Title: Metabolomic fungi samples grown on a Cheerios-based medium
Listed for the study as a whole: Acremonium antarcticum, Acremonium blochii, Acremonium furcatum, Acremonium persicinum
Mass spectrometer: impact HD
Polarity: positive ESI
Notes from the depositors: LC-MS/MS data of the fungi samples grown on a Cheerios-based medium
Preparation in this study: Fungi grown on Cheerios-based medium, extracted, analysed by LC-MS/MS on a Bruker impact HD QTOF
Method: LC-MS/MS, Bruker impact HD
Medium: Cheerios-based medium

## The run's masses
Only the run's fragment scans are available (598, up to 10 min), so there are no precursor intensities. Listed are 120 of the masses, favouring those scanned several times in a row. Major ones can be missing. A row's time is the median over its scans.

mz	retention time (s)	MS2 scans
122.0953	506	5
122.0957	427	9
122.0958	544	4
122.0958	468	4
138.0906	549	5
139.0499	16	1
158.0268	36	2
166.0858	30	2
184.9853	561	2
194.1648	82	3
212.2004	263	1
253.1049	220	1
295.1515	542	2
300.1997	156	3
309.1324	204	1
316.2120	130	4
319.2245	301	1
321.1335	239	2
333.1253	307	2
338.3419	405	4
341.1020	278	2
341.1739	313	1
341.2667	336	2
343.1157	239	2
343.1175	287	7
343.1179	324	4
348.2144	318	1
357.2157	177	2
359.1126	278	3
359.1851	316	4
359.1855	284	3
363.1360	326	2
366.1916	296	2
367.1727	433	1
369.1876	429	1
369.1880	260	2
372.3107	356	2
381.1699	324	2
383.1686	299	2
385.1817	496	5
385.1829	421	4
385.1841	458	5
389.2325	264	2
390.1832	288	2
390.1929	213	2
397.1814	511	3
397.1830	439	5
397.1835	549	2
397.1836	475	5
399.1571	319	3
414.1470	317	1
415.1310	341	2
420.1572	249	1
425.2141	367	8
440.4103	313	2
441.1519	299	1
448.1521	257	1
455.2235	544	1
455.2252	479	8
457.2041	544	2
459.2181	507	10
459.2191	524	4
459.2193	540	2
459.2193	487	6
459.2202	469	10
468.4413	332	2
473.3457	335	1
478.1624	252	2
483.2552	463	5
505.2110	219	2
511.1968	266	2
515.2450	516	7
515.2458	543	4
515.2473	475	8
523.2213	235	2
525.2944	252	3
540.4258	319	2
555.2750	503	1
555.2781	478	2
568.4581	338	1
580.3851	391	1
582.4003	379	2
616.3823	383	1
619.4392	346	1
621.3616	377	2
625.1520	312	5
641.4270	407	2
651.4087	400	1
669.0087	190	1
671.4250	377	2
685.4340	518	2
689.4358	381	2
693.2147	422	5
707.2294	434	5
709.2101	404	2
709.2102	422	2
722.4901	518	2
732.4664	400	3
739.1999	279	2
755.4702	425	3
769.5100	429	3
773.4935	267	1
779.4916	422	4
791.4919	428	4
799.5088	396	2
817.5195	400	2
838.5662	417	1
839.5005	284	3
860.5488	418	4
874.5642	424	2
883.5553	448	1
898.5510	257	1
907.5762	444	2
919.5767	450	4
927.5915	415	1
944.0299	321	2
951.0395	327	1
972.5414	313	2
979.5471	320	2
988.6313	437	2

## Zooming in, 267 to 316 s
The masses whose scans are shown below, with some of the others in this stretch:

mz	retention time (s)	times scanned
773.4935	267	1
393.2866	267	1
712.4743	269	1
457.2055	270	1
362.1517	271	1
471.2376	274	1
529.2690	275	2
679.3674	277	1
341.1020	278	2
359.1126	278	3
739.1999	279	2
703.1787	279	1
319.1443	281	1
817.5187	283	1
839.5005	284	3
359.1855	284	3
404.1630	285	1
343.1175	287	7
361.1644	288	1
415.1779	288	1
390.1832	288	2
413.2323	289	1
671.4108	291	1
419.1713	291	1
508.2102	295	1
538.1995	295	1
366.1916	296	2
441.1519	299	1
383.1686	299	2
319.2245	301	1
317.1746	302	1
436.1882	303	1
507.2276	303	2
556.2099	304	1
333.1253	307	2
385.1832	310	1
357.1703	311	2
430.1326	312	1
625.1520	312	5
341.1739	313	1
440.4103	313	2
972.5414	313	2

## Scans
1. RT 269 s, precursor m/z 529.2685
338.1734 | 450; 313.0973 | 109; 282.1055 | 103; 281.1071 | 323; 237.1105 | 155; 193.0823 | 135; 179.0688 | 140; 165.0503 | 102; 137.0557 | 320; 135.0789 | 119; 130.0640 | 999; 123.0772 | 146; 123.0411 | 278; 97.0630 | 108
No confident formula. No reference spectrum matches.

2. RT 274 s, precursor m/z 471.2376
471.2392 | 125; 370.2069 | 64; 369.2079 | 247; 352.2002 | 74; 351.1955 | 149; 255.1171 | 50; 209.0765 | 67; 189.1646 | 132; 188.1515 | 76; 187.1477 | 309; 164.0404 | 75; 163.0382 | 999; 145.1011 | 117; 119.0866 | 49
Tentative composition C27H35O7+. A better scan would help confirm this.
Candidates, with the chance of each:
- 7% Stachybonoid D, CC(=O)OC1CC2(C)C(CCC(C)C23Cc2c(O)cc(CO)c(C=O)c2O3)C(C)(C)C1OC(C)=O as [M+H-H2O]+
- 5% CC(=O)OC1CC2(C)C(CCC(C)C23Cc2ccc4c(c2O3)COC4=O)C(C)(C)C1OC(C)=O as [M+H]+ (in silico)
- 88% none of these
Annotated peaks:
- 145.1011: C11H13+
- 163.0382: C9H7O3+
- 187.1477: C14H19+
- 255.1171: C20H15+
- 351.1955: C23H27O3+
- 471.2392: C27H35O7+ precursor

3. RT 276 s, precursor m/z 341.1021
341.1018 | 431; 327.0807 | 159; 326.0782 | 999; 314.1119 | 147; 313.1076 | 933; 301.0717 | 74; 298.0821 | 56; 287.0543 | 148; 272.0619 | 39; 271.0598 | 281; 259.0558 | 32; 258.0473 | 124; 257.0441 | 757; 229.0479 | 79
The ion is C19H17O6+.
Annotated peaks:
- 257.0441: C14H9O5+ (C5H8O lost)
- 271.0598: C15H11O5+ (C4H6O lost)
- 287.0543: C15H11O6+ (C4H6 lost)
- 326.0782: C18H14O6+•
- 341.1018: C19H17O6+ precursor

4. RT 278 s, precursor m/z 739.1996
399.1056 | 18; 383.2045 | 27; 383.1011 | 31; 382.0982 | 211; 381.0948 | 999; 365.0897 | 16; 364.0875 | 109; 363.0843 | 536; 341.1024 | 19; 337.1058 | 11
Ranked ion formulas (unconfirmed): C35H35N2O16+, score 0.17. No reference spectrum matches.

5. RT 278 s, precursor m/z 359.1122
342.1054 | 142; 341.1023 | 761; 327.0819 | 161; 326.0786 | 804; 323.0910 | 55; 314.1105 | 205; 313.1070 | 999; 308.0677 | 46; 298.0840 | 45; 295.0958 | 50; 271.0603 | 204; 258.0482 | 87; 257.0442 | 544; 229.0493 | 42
C19H19O7+; most likely C19H18O7 as [M+H]+. No structure assigned.
Annotated peaks:
- 229.0493: C13H9O4+
- 257.0442: C14H9O5+
- 271.0603: C15H11O5+ (C4H8O2 lost)
- 295.0958: C18H15O4+ (CH2O2 + H2O lost)
- 313.1070: C18H17O5+ (CH2O2 lost)
- 323.0910: C19H15O5+ (2 H2O lost)
- 326.0786: C18H14O6+•
- 341.1023: C19H17O6+ (H2O lost)

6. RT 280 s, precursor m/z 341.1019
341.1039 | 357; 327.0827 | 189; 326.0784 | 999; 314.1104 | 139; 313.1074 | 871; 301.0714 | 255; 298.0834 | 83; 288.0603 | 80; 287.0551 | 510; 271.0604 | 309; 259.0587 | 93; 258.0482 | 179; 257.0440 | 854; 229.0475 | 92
Appears at about the same time as scan 5, and together they fit one molecule, C19H18O7, as [M+H]+ there and [M+H-H2O]+ here. That would make the ion C19H17O6+.
Annotated peaks:
- 257.0440: C14H9O5+ (C5H8O lost)
- 259.0587: C14H11O5+ (C5H6O lost)
- 271.0604: C15H11O5+ (C4H6O lost)
- 287.0551: C15H11O6+ (C4H6 lost)
- 313.1074: C18H17O5+ (CO lost)
- 326.0784: C18H14O6+•
- 341.1039: C19H17O6+ precursor

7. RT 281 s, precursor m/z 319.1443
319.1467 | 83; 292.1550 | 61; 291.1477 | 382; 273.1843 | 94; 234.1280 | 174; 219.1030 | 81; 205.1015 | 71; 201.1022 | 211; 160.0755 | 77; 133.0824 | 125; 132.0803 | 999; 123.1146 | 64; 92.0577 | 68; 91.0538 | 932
C20H19N2O2+; most likely C20H18N2O2 as [M+H]+. No structure assigned.
Candidates for C20H18N2O2 [M+H]+, with the chance of each:
- 48% 3,6-dibenzylidene-1,4-dimethylpiperazine-2,5-dione, Cn1c(=O)c(=Cc2ccccc2)n(C)c(=O)c1=Cc1ccccc1
- 52% none of these
Annotated peaks:
- 91.0538: C7H7+
- 132.0803: C9H10N+
- 160.0755: C10H10NO+
- 201.1022: C12H13N2O+
- 205.1015: C16H13+
- 234.1280: C17H16N+ (C3H3NO2 lost)
- 291.1477: C19H19N2O+ (CO lost)
- 319.1467: C20H19N2O2+ precursor

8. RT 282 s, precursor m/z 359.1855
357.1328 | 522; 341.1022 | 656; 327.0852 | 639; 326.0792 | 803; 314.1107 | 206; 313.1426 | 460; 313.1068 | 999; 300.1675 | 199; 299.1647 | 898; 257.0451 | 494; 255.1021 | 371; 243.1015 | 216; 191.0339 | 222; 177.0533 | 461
Tentative composition C21H27O5+. Some main peaks are unassigned, so the spectrum may be mixed.

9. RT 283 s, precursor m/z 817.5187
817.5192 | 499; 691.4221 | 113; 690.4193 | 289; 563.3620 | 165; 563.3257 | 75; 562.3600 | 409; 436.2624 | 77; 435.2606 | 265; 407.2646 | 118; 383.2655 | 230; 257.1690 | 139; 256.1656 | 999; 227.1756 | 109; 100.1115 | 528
Tentative composition C41H69N8O9+.
Annotated peaks:
- 100.1115: C6H14N+
- 227.1756: C12H23N2O2+
- 256.1656: C12H22N3O3+
- 817.5192: C41H69N8O9+ precursor

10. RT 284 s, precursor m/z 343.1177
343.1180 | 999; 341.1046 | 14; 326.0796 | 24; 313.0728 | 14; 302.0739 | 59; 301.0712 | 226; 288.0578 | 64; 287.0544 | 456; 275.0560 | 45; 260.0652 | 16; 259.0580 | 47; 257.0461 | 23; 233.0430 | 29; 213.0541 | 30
C19H19O6+; most likely C19H18O6 as [M+H]+. No structure assigned. A better scan would help confirm this.
Candidates for C19H18O6 [M+H]+, with the chance of each:
- 6% C=CC(C)(C)c1c(O)c2c3c(c(O)c(O)c(O)c3c1O)C(=O)C=C2C
- 4% isocudraniaxanthone B, C=CC(C)(C)c1c(OC)cc(O)c2c(=O)c3ccc(O)c(O)c3oc12
- 90% none of these
Annotated peaks:
- 213.0541: C13H9O3+
- 233.0430: C12H9O5+
- 287.0544: C15H11O6+ (C4H8 lost)
- 343.1180: C19H19O6+ precursor

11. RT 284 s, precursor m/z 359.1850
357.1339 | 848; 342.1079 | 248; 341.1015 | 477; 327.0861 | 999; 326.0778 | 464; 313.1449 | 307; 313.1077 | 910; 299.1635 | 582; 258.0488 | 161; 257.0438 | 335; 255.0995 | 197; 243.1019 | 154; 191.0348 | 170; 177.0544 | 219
Tentative composition C21H27O5+. Some main peaks are unassigned, so the spectrum may be mixed.

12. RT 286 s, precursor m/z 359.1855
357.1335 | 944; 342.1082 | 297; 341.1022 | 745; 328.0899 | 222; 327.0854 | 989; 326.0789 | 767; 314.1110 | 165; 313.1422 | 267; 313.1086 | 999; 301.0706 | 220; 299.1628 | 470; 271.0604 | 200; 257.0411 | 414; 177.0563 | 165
Tentative composition C21H27O5+. Some main peaks are unassigned, so the spectrum may be mixed.

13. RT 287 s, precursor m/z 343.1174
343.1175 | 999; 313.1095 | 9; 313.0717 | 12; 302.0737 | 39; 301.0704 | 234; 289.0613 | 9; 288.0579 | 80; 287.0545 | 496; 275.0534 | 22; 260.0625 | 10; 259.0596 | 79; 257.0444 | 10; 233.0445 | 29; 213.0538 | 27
The ion is C19H19O6+.
Annotated peaks:
- 213.0538: C13H9O3+
- 233.0445: C12H9O5+
- 259.0596: C14H11O5+ (C5H8O lost)
- 275.0534: C14H11O6+ (C5H8 lost)
- 287.0545: C15H11O6+ (C4H8 lost)
- 301.0704: C16H13O6+ (C3H6 lost)
- 343.1175: C19H19O6+ precursor

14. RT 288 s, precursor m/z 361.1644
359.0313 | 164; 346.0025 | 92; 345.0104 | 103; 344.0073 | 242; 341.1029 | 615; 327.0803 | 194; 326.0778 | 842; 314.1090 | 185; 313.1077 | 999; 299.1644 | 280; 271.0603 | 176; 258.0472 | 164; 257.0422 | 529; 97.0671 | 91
Tentative composition C20H25O6+. Some main peaks are unassigned, so the spectrum may be mixed.

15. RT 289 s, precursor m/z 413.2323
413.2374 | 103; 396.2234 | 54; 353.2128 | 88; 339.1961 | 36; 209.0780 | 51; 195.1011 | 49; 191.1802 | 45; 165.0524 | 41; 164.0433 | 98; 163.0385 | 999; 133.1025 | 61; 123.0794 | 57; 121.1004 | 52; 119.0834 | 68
Tentative composition C25H33O5+. A better scan would help confirm this.
Candidates for C25H34O6 [M+H-H2O]+, with the chance of each:
- 12% Stachybotrysin B, CC(=O)OC1CCC2(C)C(CCC(C)C23Cc2c(O)cc(CO)c(C=O)c2O3)C1(C)C
- 88% none of these
Annotated peaks:
- 121.1004: C9H13+
- 123.0794: C8H11O+
- 163.0385: C9H7O3+
- 195.1011: C11H15O3+

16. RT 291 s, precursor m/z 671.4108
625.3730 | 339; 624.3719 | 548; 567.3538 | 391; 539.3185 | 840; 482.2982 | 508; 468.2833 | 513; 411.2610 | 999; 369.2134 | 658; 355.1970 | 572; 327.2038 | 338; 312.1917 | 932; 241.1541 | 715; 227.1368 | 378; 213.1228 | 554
No confident formula. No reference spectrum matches.

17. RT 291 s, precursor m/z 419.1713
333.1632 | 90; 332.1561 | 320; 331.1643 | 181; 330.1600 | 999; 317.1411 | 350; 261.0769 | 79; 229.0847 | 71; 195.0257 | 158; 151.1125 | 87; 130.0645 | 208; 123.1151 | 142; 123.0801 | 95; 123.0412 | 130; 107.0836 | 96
Fragments with one fitting formula: 130.0645 C9H8N+, 123.0801 C8H11O+. No confident formula. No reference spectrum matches.

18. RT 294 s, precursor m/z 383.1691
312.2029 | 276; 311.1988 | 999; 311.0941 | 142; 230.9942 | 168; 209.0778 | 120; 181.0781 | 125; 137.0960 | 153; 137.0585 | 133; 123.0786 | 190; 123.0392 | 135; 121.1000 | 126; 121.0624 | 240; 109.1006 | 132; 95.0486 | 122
Fragments with one fitting formula: 137.0960 C9H13O+, 109.1006 C8H13+, 95.0486 C6H7O+. No confident formula. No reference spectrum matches.

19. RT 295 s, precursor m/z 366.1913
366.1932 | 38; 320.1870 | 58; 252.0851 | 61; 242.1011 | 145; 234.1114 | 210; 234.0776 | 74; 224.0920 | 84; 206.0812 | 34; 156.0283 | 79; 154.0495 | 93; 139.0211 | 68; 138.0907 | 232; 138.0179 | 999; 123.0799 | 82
C19H28NO6+; most likely C19H27NO6 as [M+H]+. No structure assigned.
Candidates for C19H27NO6 [M+H]+, with the chance of each:
- 45% Harzianic acid, CCCC=CC=CC(O)=C1C(=O)C(CC(O)(C(=O)O)C(C)C)N(C)C1=O
- 55% none of these
Annotated peaks:
- 123.0799: C8H11O+
- 138.0179: C6H4NO3+
- 138.0907: C8H12NO+
- 154.0495: C7H8NO3+
- 156.0283: C6H6NO4+
- 224.0920: C11H14NO4+
- 234.1114: C13H16NO3+
- 242.1011: C11H16NO5+
- 252.0851: C12H14NO5+
- 366.1932: C19H28NO6+ precursor

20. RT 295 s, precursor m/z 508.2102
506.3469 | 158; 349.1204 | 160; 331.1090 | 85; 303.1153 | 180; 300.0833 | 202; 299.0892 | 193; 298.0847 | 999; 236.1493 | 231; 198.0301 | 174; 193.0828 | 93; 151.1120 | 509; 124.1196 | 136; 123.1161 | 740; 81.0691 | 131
Fragments with one fitting formula: 151.1120 C10H15O+, 123.1161 C9H15+, 81.0691 C6H9+. No confident formula. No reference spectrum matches.

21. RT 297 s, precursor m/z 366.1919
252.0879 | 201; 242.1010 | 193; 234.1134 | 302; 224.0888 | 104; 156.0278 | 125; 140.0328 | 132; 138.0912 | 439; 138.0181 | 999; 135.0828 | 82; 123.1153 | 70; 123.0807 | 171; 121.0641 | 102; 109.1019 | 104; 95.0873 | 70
C19H28NO6+; most likely C19H27NO6 as [M+H]+. No structure assigned. A better scan would help confirm this.
Candidates for C19H27NO6 [M+H]+, with the chance of each:
- 23% Harzianic acid, CCCC=CC=CC(O)=C1C(=O)C(CC(O)(C(=O)O)C(C)C)N(C)C1=O
- 3% CCCC=CC=CC(O)=C1C(=O)NC(CC(O)(C(=O)O)C(C)CC)C1=O (in silico)
- 74% none of these
Annotated peaks:
- 121.0641: C8H9O+
- 123.0807: C8H11O+
- 138.0181: C6H4NO3+
- 138.0912: C8H12NO+
- 156.0278: C6H6NO4+
- 242.1010: C11H16NO5+

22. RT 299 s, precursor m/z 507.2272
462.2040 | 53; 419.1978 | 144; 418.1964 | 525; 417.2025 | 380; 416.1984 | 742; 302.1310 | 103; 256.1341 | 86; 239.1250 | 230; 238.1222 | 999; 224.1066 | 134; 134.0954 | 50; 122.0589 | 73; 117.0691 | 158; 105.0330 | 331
[M+H]+ of C32H30N2O4; best candidate, uncertain: Asperphenamate, O=C(NC(COC(=O)C(Cc1ccccc1)NC(=O)c1ccccc1)Cc1ccccc1)c1ccccc1.
Candidates for C32H30N2O4 [M+H]+, with the chance of each:
- 61% Asperphenamate, O=C(NC(COC(=O)C(Cc1ccccc1)NC(=O)c1ccccc1)Cc1ccccc1)c1ccccc1
- 8% Aurantiamide benzoate, O=C(NC(Cc1ccccc1)C(=O)NC(COC(=O)c1ccccc1)Cc1ccccc1)c1ccccc1
- 31% none of these
Annotated peaks:
- 105.0330: C7H5O+
- 117.0691: C9H9+
- 122.0589: C7H8NO+
- 134.0954: C9H12N+
- 224.1066: C15H14NO+
- 238.1222: C16H16NO+
- 416.1984: C30H26NO+ (C2H5NO3 lost)
- 462.2040: C31H28NO3+ (CH3NO lost)

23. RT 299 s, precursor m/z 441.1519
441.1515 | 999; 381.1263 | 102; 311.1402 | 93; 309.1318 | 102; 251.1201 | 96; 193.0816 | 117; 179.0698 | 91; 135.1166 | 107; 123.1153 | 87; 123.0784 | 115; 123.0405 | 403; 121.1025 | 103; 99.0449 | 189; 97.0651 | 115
Tentative composition C22H26NaO8+. Another ion of the same compound would help confirm this.

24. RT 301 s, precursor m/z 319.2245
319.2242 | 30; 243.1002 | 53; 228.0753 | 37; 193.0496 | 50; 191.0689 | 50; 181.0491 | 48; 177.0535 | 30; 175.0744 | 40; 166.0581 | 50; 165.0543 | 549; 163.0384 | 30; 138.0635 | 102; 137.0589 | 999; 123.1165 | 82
Tentative composition C20H31O3+.
Annotated peaks:
- 123.1165: C9H15+
- 165.0543: C9H9O3+
- 191.0689: C11H11O3+
- 319.2242: C20H31O3+ precursor

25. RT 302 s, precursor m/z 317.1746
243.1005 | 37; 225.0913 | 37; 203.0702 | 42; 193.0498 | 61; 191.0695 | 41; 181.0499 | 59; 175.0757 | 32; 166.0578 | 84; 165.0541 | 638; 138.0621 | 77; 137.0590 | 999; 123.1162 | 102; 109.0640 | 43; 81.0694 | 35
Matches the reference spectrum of 6-[(3E,5E,7S)-5,7-dimethyl-2-oxonona-3,5-dienyl]-2,4-dihydroxy-3-methylbenzaldehyde. Formula C19H24O4, ion [M+H]+, structure CCC(C)C=C(C)C=CC(=O)Cc1cc(O)c(C)c(O)c1C=O. Alternative with the same formula: CCC(C)=CC(C)=CCC(=O)Cc1cc(O)c(C)c(O)c1C=O.
Annotated peaks:
- 81.0694: C6H9+
- 109.0640: C7H9O+
- 123.1162: C9H15+
- 165.0541: C9H9O3+
- 175.0757: C11H11O2+
- 181.0499: C9H9O4+
- 191.0695: C11H11O3+
- 193.0498: C10H9O4+
- 203.0702: C12H11O3+
- 243.1005: C15H15O3+ (C4H10O lost)

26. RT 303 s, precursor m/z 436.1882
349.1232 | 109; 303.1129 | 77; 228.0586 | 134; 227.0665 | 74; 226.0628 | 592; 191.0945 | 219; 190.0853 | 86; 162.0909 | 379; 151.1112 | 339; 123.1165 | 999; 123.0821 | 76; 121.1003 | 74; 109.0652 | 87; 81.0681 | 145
Fragments with one fitting formula: 151.1112 C10H15O+, 123.1165 C9H15+, 121.1003 C9H13+, 109.0652 C7H9O+. No confident formula. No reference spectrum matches.

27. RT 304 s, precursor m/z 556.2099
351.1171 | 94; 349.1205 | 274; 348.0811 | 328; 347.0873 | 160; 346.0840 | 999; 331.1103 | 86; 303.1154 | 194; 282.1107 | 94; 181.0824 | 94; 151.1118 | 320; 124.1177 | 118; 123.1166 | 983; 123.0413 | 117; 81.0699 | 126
Fragments with one fitting formula: 151.1118 C10H15O+, 123.1166 C9H15+, 81.0699 C6H9+. No confident formula. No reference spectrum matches.

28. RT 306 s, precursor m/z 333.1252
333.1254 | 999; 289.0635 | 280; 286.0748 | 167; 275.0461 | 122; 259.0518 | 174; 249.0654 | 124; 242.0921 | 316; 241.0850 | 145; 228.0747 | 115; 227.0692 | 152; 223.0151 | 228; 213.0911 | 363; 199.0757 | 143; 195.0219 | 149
Tentative composition C19H22ClO3+.
Annotated peaks:
- 199.0757: C13H11O2+
- 213.0911: C14H13O2+
- 223.0151: C11H8ClO3+
- 227.0692: C14H11O3+
- 241.0850: C15H13O3+ (C4H9Cl lost)
- 242.0921: C15H14O3+•
- 259.0518: C15H12ClO2+ (C4H10O lost)
- 275.0461: C15H12ClO3+ (C4H10 lost)
- 286.0748: C17H15ClO2+•
- 333.1254: C19H22ClO3+ precursor

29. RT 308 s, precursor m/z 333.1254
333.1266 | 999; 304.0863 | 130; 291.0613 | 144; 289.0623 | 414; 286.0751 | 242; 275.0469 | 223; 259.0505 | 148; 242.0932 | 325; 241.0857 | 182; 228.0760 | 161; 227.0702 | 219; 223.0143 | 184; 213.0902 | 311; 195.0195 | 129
Ranked ion formulas (unconfirmed): C18H22O4P+, score 0.72; C19H22ClO3+, score 0.26. If right, neutral C18H21O4P, [M+H]+. Assuming C18H22O4P+: assigned ions: 289.0623 C15H14O4P+, 275.0469 C14H12O4P+, 259.0505 C14H12O3P+, 223.0143 C10H8O4P+, 195.0195 C9H8O3P+. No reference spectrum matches. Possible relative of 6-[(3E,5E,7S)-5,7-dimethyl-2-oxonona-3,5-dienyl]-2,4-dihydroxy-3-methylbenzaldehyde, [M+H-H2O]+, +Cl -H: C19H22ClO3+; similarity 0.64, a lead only.

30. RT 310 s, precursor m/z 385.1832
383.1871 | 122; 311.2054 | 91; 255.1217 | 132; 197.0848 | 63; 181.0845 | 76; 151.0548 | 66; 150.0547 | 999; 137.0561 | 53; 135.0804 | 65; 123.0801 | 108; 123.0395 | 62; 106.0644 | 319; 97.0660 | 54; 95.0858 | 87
Fragments with one fitting formula: 135.0804 C9H11O+, 123.0801 C8H11O+, 106.0644 C7H8N+, 95.0858 C7H11+. No confident formula. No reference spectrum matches.

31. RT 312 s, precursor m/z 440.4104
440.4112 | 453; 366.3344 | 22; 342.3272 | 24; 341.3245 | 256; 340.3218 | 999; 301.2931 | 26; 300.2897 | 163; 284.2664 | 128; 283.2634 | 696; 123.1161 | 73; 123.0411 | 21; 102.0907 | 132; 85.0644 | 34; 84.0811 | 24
C27H54NO3+; most likely C27H53NO3 as [M+H]+. No structure assigned.

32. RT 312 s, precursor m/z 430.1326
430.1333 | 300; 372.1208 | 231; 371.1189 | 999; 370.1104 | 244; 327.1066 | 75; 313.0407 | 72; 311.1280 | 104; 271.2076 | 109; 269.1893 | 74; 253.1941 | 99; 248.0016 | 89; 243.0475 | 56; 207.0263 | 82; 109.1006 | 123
Precursor loses C2H4O2 to 370.1104. Fragments with one fitting formula: 109.1006 C8H13+. No confident formula. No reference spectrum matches.

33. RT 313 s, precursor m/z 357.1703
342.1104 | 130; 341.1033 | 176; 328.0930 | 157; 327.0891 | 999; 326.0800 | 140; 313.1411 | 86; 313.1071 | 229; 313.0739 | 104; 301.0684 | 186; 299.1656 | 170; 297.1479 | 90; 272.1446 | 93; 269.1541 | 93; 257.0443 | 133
Tentative composition C21H25O5+. Some main peaks are unassigned, so the spectrum may be mixed.

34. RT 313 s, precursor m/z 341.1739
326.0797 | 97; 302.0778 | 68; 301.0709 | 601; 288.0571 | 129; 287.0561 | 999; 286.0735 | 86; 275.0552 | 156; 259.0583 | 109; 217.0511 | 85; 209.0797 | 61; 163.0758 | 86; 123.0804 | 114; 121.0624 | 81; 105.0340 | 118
Tentative composition C21H25O4+. A better scan would help confirm this. Some main peaks are unassigned, so the spectrum may be mixed.

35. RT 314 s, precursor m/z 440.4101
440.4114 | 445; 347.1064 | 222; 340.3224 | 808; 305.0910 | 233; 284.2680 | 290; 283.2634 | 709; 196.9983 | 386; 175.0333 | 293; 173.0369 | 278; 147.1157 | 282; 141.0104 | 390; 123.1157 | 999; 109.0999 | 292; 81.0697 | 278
Tentative composition C27H54NO3+.

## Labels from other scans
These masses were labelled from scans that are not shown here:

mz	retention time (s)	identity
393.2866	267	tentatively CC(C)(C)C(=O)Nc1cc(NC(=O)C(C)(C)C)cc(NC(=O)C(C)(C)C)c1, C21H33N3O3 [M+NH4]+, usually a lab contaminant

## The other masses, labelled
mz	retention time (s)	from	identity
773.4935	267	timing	probably [2M+Na]+ of the molecule that gives 393.2866 (C21H33N3O3), usually a lab contaminant
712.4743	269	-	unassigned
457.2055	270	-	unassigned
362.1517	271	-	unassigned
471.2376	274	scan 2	tentatively C27H35O7+
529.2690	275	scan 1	unassigned
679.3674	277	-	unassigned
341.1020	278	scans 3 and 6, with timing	probably [M+H-H2O]+ of the molecule that gives 359.1126 (C19H18O7)
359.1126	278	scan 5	probably C19H18O7 [M+H]+
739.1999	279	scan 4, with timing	probably [2M+Na]+ of the molecule that gives 359.1126 (C19H18O7)
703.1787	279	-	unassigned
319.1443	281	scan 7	probably C20H18N2O2 [M+H]+
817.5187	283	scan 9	tentatively C41H69N8O9+
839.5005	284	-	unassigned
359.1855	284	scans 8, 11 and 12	tentatively C21H27O5+ (the spectrum may be mixed)
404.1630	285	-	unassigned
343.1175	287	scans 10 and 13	probably C19H18O6 [M+H]+
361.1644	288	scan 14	tentatively C20H25O6+ (the spectrum may be mixed)
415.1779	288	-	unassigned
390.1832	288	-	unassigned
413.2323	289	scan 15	tentatively C25H33O5+
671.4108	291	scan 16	unassigned
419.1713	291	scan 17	unassigned
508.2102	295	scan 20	unassigned
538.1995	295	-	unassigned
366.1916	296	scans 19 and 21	probably C19H27NO6 [M+H]+
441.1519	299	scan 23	tentatively C22H26NaO8+
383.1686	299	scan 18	unassigned
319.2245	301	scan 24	tentatively C20H31O3+
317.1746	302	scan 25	putatively 6-[(3E,5E,7S)-5,7-dimethyl-2-oxonona-3,5-dienyl]-2,4-dihydroxy-3-methylbenzaldehyde or an isomer, C19H24O4 [M+H]+
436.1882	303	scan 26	unassigned
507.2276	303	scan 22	tentatively Asperphenamate, C32H30N2O4 [M+H]+
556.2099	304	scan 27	unassigned
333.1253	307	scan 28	tentatively C19H22ClO3+
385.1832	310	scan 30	unassigned
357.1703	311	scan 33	tentatively C21H25O5+ (the spectrum may be mixed)
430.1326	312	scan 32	unassigned
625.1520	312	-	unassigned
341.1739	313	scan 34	tentatively C21H25O4+ (the spectrum may be mixed)
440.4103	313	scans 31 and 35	probably C27H53NO3 [M+H]+
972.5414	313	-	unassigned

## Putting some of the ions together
- At 267 s, 2 masses probably come from one molecule, tentatively CC(C)(C)C(=O)Nc1cc(NC(=O)C(C)(C)C)cc(NC(=O)C(C)(C)C)c1 (C21H33N3O3), usually a lab contaminant: 393.2866 [M+NH4]+ and 773.4935 [2M+Na]+.
- At 278 s, 3 masses probably come from one molecule, C19H18O7: 359.1126 [M+H]+, 341.1020 [M+H-H2O]+ and 739.1999 [2M+Na]+.